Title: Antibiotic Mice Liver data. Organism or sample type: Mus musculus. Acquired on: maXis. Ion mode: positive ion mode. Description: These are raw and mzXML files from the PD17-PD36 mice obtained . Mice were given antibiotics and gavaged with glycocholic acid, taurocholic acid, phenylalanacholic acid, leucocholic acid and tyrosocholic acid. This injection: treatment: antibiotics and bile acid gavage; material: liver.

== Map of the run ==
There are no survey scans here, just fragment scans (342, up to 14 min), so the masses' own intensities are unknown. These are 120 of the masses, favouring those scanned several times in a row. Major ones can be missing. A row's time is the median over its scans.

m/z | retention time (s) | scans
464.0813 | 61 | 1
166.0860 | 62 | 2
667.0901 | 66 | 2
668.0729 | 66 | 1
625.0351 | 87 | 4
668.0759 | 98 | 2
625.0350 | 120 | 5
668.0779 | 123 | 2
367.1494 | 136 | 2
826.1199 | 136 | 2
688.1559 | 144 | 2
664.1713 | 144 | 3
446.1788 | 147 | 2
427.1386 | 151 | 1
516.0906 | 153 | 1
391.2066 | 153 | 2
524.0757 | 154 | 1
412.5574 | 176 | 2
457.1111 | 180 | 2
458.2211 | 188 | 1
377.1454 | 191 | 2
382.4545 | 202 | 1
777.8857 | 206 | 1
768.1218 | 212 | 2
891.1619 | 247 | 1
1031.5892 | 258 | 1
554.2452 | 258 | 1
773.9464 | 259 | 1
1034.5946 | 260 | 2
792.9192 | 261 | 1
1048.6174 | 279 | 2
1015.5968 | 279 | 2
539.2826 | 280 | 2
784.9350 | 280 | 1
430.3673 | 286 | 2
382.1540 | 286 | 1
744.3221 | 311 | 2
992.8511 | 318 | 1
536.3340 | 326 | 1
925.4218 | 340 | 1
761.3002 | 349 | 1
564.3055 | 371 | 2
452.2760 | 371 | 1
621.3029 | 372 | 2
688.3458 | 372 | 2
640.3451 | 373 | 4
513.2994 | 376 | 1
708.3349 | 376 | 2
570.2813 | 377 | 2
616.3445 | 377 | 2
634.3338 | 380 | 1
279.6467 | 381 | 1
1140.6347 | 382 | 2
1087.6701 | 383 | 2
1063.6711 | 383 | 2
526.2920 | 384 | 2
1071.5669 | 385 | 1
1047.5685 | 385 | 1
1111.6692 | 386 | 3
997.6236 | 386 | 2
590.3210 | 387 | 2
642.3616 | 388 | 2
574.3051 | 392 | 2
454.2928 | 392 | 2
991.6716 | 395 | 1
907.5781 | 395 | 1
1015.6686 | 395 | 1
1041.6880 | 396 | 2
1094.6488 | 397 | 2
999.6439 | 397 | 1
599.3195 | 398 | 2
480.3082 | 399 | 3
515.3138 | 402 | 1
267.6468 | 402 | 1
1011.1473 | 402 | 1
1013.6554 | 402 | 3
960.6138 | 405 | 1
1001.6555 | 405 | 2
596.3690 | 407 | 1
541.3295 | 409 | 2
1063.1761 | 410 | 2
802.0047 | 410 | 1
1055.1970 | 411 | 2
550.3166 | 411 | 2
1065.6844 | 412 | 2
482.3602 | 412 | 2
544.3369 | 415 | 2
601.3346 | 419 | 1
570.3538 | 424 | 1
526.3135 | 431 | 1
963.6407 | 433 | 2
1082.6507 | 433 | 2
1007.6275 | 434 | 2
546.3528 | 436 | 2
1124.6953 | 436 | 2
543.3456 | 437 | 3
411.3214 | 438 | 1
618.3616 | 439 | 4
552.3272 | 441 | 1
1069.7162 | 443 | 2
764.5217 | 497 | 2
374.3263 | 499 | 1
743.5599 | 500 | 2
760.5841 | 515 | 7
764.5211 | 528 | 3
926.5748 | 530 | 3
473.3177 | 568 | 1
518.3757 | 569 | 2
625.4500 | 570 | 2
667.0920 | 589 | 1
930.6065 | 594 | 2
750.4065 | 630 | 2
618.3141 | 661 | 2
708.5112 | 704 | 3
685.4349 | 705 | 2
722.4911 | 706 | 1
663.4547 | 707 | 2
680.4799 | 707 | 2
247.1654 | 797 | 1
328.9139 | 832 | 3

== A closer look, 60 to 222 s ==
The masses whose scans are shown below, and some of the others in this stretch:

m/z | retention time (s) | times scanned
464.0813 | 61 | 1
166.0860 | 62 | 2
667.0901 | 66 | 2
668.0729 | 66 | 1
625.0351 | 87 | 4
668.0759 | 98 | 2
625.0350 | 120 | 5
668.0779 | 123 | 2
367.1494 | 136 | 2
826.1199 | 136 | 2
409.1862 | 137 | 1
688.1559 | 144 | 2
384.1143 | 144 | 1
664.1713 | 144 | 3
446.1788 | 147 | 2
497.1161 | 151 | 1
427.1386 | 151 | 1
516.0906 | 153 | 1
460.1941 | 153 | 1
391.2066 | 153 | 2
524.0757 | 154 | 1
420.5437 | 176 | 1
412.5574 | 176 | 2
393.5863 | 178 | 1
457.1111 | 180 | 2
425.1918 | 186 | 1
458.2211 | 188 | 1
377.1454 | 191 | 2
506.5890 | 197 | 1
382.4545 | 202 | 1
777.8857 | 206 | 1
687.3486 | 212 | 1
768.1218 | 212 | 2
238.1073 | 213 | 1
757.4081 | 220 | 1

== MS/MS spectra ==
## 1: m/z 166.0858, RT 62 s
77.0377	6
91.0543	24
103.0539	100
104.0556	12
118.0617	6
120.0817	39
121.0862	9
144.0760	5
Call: Precursor loses C2H5NO2 to 91.0543. Fragments with one fitting formula: 103.0539 C8H7+, 91.0543 C7H7+, 77.0377 C6H5+.

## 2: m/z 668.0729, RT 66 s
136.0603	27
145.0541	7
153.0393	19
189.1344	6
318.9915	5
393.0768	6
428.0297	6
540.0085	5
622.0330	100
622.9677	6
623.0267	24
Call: Precursor loses C2H6O to 622.0330.

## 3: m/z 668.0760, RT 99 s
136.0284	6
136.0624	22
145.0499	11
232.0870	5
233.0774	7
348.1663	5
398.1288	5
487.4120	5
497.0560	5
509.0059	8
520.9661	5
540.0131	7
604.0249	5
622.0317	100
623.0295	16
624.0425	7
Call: Precursor loses C2H6O to 622.0317.

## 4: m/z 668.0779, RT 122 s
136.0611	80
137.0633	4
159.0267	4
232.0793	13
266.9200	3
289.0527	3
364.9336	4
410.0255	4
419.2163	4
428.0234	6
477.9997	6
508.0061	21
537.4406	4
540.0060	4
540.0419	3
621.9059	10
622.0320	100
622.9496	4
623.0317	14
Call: Precursor loses C2H6O to 622.0320.

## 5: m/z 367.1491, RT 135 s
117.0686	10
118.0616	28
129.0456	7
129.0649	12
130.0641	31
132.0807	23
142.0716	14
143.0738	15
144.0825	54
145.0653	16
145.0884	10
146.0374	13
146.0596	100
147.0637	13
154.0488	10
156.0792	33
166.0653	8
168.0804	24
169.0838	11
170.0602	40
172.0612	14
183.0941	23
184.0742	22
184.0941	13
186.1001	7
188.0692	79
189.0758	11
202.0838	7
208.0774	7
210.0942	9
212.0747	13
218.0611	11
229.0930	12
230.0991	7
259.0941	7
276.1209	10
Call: Likely 1-beta-D-Glucopyranosyl-L-tryptophan, NC(Cc1cn(C2OC(CO)C(O)C(O)C2O)c2ccccc12)C(=O)O or a close isomer (C17H22N2O7, [M+H]+). Class: Nucleoside and nucleotide analogues.
Ranked candidates for C17H22N2O7 [M+H]+: 1-beta-D-Glucopyranosyl-L-tryptophan, NC(Cc1cn(C2OC(CO)C(O)C(O)C2O)c2ccccc12)C(=O)O 0.33 | Tryptophan 2-C-mannoside, NC(Cc1c(C2OC(CO)C(O)C(O)C2O)[nH]c2ccccc12)C(=O)O 0.25 | NC(Cc1c[nH]c2ccccc12)C(=O)OC1C(O)OC(CO)C(O)C1O 0.05 | O=C(O)C(Cc1c[nH]c2ccccc12)NC1OC(CO)C(O)C(O)C1O 0.03 | not listed 0.34
Peak assignments: 117.0686 C9H9+ | 129.0649 C5H9N2O2+ | 130.0641 C9H8N+ | 132.0807 C9H10N+ | 145.0653 C10H9O+ | 146.0596 C9H8NO+ | 154.0488 C7H8NO3+ | 156.0792 C11H10N+ | 166.0653 C12H8N+ | 168.0804 C12H10N+ | 170.0602 C11H8NO+ | 188.0692 C11H10NO2+ | 189.0758 C8H13O5+ | 212.0747 C6H14NO7+ | 229.0930 C10H15NO5+• | 259.0941 C15H15O4+ | 276.1209 C15H18NO4+ loss of C2H5NO3

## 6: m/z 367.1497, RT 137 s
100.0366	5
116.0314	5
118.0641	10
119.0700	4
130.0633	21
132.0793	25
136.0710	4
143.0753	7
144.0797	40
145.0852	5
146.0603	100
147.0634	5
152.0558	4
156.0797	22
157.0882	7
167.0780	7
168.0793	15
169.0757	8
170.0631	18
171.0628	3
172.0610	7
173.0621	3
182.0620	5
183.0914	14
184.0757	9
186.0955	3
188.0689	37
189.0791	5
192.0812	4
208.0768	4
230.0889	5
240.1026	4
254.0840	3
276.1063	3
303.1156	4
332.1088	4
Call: Likely 1-beta-D-Glucopyranosyl-L-tryptophan, NC(Cc1cn(C2OC(CO)C(O)C(O)C2O)c2ccccc12)C(=O)O or a close isomer (C17H22N2O7, [M+H]+).
Ranked candidates for C17H22N2O7 [M+H]+: 1-beta-D-Glucopyranosyl-L-tryptophan, NC(Cc1cn(C2OC(CO)C(O)C(O)C2O)c2ccccc12)C(=O)O 0.33 | Tryptophan 2-C-mannoside, NC(Cc1c(C2OC(CO)C(O)C(O)C2O)[nH]c2ccccc12)C(=O)O 0.25 | NC(Cc1c[nH]c2ccccc12)C(=O)OC1C(O)OC(CO)C(O)C1O 0.05 | O=C(O)C(Cc1c[nH]c2ccccc12)NC1OC(CO)C(O)C(O)C1O 0.03 | not listed 0.34
Peak assignments: 118.0641 C8H8N+ | 144.0797 C10H10N+ | 146.0603 C9H8NO+ | 152.0558 C4H10NO5+ | 156.0797 C11H10N+ | 168.0793 C12H10N+ | 169.0757 C11H9N2+ | 172.0610 C7H10NO4+ | 183.0914 C12H11N2+ | 184.0757 C12H10NO+ | 188.0689 C11H10NO2+ | 192.0812 C14H10N+

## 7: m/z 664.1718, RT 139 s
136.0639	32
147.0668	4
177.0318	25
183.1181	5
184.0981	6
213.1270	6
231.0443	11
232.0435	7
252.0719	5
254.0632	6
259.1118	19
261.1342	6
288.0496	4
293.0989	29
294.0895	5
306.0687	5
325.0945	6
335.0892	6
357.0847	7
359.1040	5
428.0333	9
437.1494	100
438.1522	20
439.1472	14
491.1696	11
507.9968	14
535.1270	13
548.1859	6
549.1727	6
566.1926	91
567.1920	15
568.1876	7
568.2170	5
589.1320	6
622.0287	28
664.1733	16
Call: Precursor loses H3PO4 to 566.1926, C5H7NO3 to 535.1270.

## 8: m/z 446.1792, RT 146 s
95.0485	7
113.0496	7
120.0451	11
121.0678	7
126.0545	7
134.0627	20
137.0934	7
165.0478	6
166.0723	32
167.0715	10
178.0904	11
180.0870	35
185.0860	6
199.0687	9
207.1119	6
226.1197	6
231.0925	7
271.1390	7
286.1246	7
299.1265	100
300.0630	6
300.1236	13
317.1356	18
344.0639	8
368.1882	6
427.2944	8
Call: [M+H]+ of C19H23N7O6; best candidate, uncertain: Tetrahydrofolic acid, Nc1nc2c(c(=O)[nH]1)NC(CNc1ccc(C(=O)NC(CCC(=O)O)C(=O)O)cc1)CN2.
Ranked candidates for C19H23N7O6 [M+H]+: Tetrahydrofolic acid, Nc1nc2c(c(=O)[nH]1)NC(CNc1ccc(C(=O)NC(CCC(=O)O)C(=O)O)cc1)CN2 0.69 | Nc1nc(=O)c2c(n1CNc1ccc(C(=O)NC(CCC(=O)O)C(=O)O)cc1)NCCN2 0.05 | not listed 0.26
Peak assignments: 95.0485 C6H7O+ | 120.0451 C7H6NO+ | 126.0545 C6H8NO2+ | 166.0723 C6H8N5O+ | 207.1119 C11H15N2O2+ | 231.0925 C16H11N2+ | 271.1390 C11H19N4O4+ | 286.1246 C9H16N7O4+ | 317.1356 C14H17N6O3+

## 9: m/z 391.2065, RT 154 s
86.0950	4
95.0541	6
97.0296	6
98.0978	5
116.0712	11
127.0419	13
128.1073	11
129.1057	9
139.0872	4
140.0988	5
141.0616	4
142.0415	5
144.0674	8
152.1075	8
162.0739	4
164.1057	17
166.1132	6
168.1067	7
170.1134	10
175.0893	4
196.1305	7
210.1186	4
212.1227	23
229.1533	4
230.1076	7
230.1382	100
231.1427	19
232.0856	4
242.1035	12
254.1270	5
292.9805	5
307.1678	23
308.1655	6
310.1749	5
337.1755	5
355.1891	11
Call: Fragments with one fitting formula: 152.1075 C9H14NO+, 128.1073 C7H14NO+, 116.0712 C5H10NO2+.

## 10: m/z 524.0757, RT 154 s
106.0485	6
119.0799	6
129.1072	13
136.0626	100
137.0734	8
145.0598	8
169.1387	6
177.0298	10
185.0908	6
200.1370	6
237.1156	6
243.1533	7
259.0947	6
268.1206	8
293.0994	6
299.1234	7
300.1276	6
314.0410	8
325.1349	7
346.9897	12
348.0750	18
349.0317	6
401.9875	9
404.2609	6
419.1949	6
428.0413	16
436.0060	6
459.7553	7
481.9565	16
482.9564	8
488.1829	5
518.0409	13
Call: Fragments with one fitting formula: 145.0598 C5H9N2O3+, 106.0485 C3H8NO3+.

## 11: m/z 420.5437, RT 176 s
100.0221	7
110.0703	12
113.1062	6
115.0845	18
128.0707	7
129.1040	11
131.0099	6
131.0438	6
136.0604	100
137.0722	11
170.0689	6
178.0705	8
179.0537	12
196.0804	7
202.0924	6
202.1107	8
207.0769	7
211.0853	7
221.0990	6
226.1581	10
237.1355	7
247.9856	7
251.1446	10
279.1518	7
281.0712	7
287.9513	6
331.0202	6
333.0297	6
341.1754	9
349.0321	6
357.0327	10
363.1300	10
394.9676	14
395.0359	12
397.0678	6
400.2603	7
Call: Fragments with one fitting formula: 128.0707 C6H10NO2+, 113.1062 C6H13N2+, 110.0703 C5H8N3+.

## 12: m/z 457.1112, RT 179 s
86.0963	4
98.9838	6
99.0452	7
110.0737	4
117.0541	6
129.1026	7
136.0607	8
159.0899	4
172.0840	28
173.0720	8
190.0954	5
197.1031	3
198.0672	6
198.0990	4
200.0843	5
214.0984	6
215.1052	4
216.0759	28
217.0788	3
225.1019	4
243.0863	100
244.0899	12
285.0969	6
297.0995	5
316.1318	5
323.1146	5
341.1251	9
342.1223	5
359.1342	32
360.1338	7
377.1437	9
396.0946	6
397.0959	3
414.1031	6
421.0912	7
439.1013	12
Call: [M+H]+ of C17H21N4O9P. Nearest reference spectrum flavin mononucleotide, Cc1cc2nc3c(O)nc(=O)nc-3n(CC(O)C(O)C(O)COP(=O)(O)O)c2cc1C; the fit is partial, so an isomer is as likely.
Peak assignments: 98.9838 H4O4P+ | 117.0541 C5H9O3+ | 172.0840 C3H15N3O3P+ | 216.0759 C11H10N3O2+ | 297.0995 C13H18N2O4P+ | 323.1146 C15H20N2O4P+ | 341.1251 C15H22N2O5P+ | 359.1342 C17H19N4O5+ loss of H3PO4 | 377.1437 C17H21N4O6+ loss of HPO3 | 396.0946 C16H19N3O7P+ loss of CH3NO2 | 414.1031 C16H21N3O8P+ loss of HNCO | 421.0912 C17H18N4O7P+ loss of 2 H2O | 439.1013 C17H20N4O8P+ loss of H2O

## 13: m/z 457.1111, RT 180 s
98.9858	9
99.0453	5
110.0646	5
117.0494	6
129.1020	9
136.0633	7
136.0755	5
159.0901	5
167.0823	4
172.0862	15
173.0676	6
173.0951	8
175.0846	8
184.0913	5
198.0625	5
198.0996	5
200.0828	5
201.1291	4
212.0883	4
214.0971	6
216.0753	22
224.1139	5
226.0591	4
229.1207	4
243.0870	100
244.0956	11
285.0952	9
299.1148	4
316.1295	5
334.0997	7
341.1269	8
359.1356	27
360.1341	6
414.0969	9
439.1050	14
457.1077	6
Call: Likely flavin mononucleotide, Cc1cc2nc3c(O)nc(=O)nc-3n(CC(O)C(O)C(O)COP(=O)(O)O)c2cc1C (C17H21N4O9P, [M+H]+). Class: Pteridines and derivatives.
Ranked candidates for C17H21N4O9P [M+H]+: flavin mononucleotide, Cc1cc2nc3c(O)nc(=O)nc-3n(CC(O)C(O)C(O)COP(=O)(O)O)c2cc1C 0.79 | Cc1cc2nc3c(=O)[nH]c(=O)nc-3n(CC(O)C(OP(=O)(O)O)C(O)CO)c2cc1C 0.06 | Cc1ccc2c(nc3c(=O)[nH]c(=O)nc-3n2CC(O)C(O)C(O)COP(=O)(O)O)c1C 0.05 | Cc1cc2nc3c(=O)[nH]c(=O)nc-3n(CC(O)C(O)C(CO)OP(=O)(O)O)c2cc1C 0.05 | not listed 0.05
Peak assignments: 129.1020 C6H13N2O+ | 136.0755 C8H10NO+ | 159.0901 C10H11N2+ | 167.0823 C6H16O3P+ | 172.0862 C10H10N3+ | 173.0676 C3H14N2O4P+ | 184.0913 C4H14N3O5+ | 198.0625 C4H13N3O4P+ | 216.0753 C11H10N3O2+ | 244.0956 C14H14NO3+ | 316.1295 C16H18N3O4+ | 341.1269 C15H22N2O5P+ | 359.1356 C17H19N4O5+ loss of H3PO4 | 457.1077 C17H22N4O9P+ (precursor)

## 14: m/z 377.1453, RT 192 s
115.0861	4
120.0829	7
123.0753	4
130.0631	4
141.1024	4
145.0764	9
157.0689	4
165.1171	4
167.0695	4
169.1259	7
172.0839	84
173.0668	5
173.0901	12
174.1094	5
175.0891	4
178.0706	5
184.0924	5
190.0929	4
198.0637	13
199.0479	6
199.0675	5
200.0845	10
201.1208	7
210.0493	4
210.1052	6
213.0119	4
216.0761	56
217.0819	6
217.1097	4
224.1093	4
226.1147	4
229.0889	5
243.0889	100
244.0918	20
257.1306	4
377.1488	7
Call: C17H20N4O6, [M+H]+: Riboflavin or an isomer (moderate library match). Cc1cc2nc3c(=O)[nH]c(=O)nc-3n(CC(O)C(O)C(O)CO)c2cc1C.
Peak assignments: 145.0764 C9H9N2+ | 198.0637 C8H10N2O4+• | 216.0761 C11H10N3O2+ | 243.0889 C14H13NO3+• | 377.1488 C17H21N4O6+ (precursor)

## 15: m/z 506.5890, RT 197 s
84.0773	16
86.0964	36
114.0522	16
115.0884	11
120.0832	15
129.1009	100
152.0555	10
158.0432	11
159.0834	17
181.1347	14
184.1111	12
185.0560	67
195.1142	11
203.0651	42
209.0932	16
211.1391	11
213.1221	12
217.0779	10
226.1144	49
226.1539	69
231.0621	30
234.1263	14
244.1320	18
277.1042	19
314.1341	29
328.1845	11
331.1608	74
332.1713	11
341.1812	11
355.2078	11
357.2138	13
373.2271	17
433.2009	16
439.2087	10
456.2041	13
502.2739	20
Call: Fragments with one fitting formula: 86.0964 C5H12N+.

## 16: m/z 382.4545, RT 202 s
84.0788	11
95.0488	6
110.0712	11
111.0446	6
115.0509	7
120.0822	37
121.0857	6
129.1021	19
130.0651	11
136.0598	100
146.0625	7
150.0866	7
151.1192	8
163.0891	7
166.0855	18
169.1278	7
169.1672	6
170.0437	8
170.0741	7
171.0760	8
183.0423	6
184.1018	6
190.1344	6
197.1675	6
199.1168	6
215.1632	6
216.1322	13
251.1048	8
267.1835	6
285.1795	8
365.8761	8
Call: Fragments with one fitting formula: 130.0651 C9H8N+, 111.0446 C6H7O2+.

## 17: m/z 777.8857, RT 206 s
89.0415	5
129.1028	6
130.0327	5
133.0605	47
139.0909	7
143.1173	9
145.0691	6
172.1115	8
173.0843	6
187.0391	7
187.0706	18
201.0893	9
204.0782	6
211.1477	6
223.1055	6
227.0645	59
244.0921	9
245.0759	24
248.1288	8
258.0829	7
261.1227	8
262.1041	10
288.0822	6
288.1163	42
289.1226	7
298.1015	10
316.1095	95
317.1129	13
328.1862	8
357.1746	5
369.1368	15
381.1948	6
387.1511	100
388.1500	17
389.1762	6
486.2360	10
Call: Fragments with one fitting formula: 172.1115 C12H14N+, 129.1028 C6H13N2O+.

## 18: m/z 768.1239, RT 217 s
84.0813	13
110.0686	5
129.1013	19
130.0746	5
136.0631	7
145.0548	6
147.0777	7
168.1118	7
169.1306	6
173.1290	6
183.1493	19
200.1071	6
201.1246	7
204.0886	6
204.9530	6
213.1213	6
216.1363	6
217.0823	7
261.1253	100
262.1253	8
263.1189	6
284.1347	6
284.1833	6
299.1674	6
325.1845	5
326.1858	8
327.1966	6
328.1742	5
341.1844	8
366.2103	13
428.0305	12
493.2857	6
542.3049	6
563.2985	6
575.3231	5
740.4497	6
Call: [M+H]+ of C21H36N7O16P3S; best candidate, uncertain: Coenzyme a, CC(C)(COP(=O)(O)OP(=O)(O)OCC1OC(n2cnc3c(N)ncnc32)C(O)C1OP(=O)(O)O)C(O)C(=O)NCCC(=O)NCCS. Class: Purine nucleotides.
Ranked candidates for C21H36N7O16P3S [M+H]+: Coenzyme a, CC(C)(COP(=O)(O)OP(=O)(O)OCC1OC(n2cnc3c(N)ncnc32)C(O)C1OP(=O)(O)O)C(O)C(=O)NCCC(=O)NCCS 0.69 | CC(C)(COP(=O)(O)OP(=O)(O)OCC1OC(n2cnc3c(N)ncnc32)C(OP(=O)(O)O)C1O)C(O)C(=O)NCCC(=O)NCCS 0.14 | CC(C)(CC(O)C(=O)NCCC(=O)NCCS)OP(=O)(O)OP(=O)(O)OCC1OC(n2cnc3c(N)ncnc32)C(O)C1OP(=O)(O)O 0.05 | CC(C)(COP(=O)(OCC1OC(n2cnc3c(N)ncnc32)C(O)C1OP(=O)(O)O)OP(=O)(O)O)C(O)C(=O)NCCC(=O)NCCS 0.03 | not listed 0.09
Peak assignments: 84.0813 C5H10N+ | 129.1013 C6H13N2O+ | 173.1290 C8H17N2O2+ | 183.1493 C10H19N2O+

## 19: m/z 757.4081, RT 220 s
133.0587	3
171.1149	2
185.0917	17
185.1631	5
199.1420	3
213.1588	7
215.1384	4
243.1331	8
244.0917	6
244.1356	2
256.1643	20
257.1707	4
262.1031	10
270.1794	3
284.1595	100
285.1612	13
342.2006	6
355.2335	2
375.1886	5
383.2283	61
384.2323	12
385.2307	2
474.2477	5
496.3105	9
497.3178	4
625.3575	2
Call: No annotation.

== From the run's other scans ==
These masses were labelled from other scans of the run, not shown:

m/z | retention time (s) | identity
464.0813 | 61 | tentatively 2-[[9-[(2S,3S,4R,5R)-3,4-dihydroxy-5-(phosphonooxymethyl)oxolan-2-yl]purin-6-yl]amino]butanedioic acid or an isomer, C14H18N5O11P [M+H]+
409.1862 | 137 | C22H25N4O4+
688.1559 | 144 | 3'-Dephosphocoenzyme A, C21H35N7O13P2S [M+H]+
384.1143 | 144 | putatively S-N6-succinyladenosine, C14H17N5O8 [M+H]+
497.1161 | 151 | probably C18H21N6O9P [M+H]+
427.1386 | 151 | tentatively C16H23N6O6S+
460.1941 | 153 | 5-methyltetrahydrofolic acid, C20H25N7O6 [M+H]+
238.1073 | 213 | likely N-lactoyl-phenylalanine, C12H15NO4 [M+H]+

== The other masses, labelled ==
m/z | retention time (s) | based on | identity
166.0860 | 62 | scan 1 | unassigned
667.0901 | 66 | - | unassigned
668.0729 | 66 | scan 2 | unassigned
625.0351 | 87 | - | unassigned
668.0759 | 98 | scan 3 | unassigned
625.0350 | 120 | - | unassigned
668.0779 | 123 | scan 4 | unassigned
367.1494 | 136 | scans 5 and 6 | likely 1-beta-D-Glucopyranosyl-L-tryptophan or an isomer, C17H22N2O7 [M+H]+
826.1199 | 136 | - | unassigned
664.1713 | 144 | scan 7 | unassigned
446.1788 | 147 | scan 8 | tentatively Tetrahydrofolic acid, C19H23N7O6 [M+H]+
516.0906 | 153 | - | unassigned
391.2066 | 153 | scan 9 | unassigned
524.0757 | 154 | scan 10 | unassigned
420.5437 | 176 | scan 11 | unassigned
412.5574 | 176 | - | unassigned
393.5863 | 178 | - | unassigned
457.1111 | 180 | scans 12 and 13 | likely flavin mononucleotide, C17H21N4O9P [M+H]+
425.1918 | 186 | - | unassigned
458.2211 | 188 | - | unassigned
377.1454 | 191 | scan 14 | tentatively Riboflavin or an isomer, C17H20N4O6 [M+H]+
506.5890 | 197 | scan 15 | unassigned
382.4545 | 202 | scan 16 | unassigned
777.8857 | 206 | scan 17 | unassigned
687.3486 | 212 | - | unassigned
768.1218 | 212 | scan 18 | tentatively Coenzyme a, C21H36N7O16P3S [M+H]+
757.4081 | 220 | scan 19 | unassigned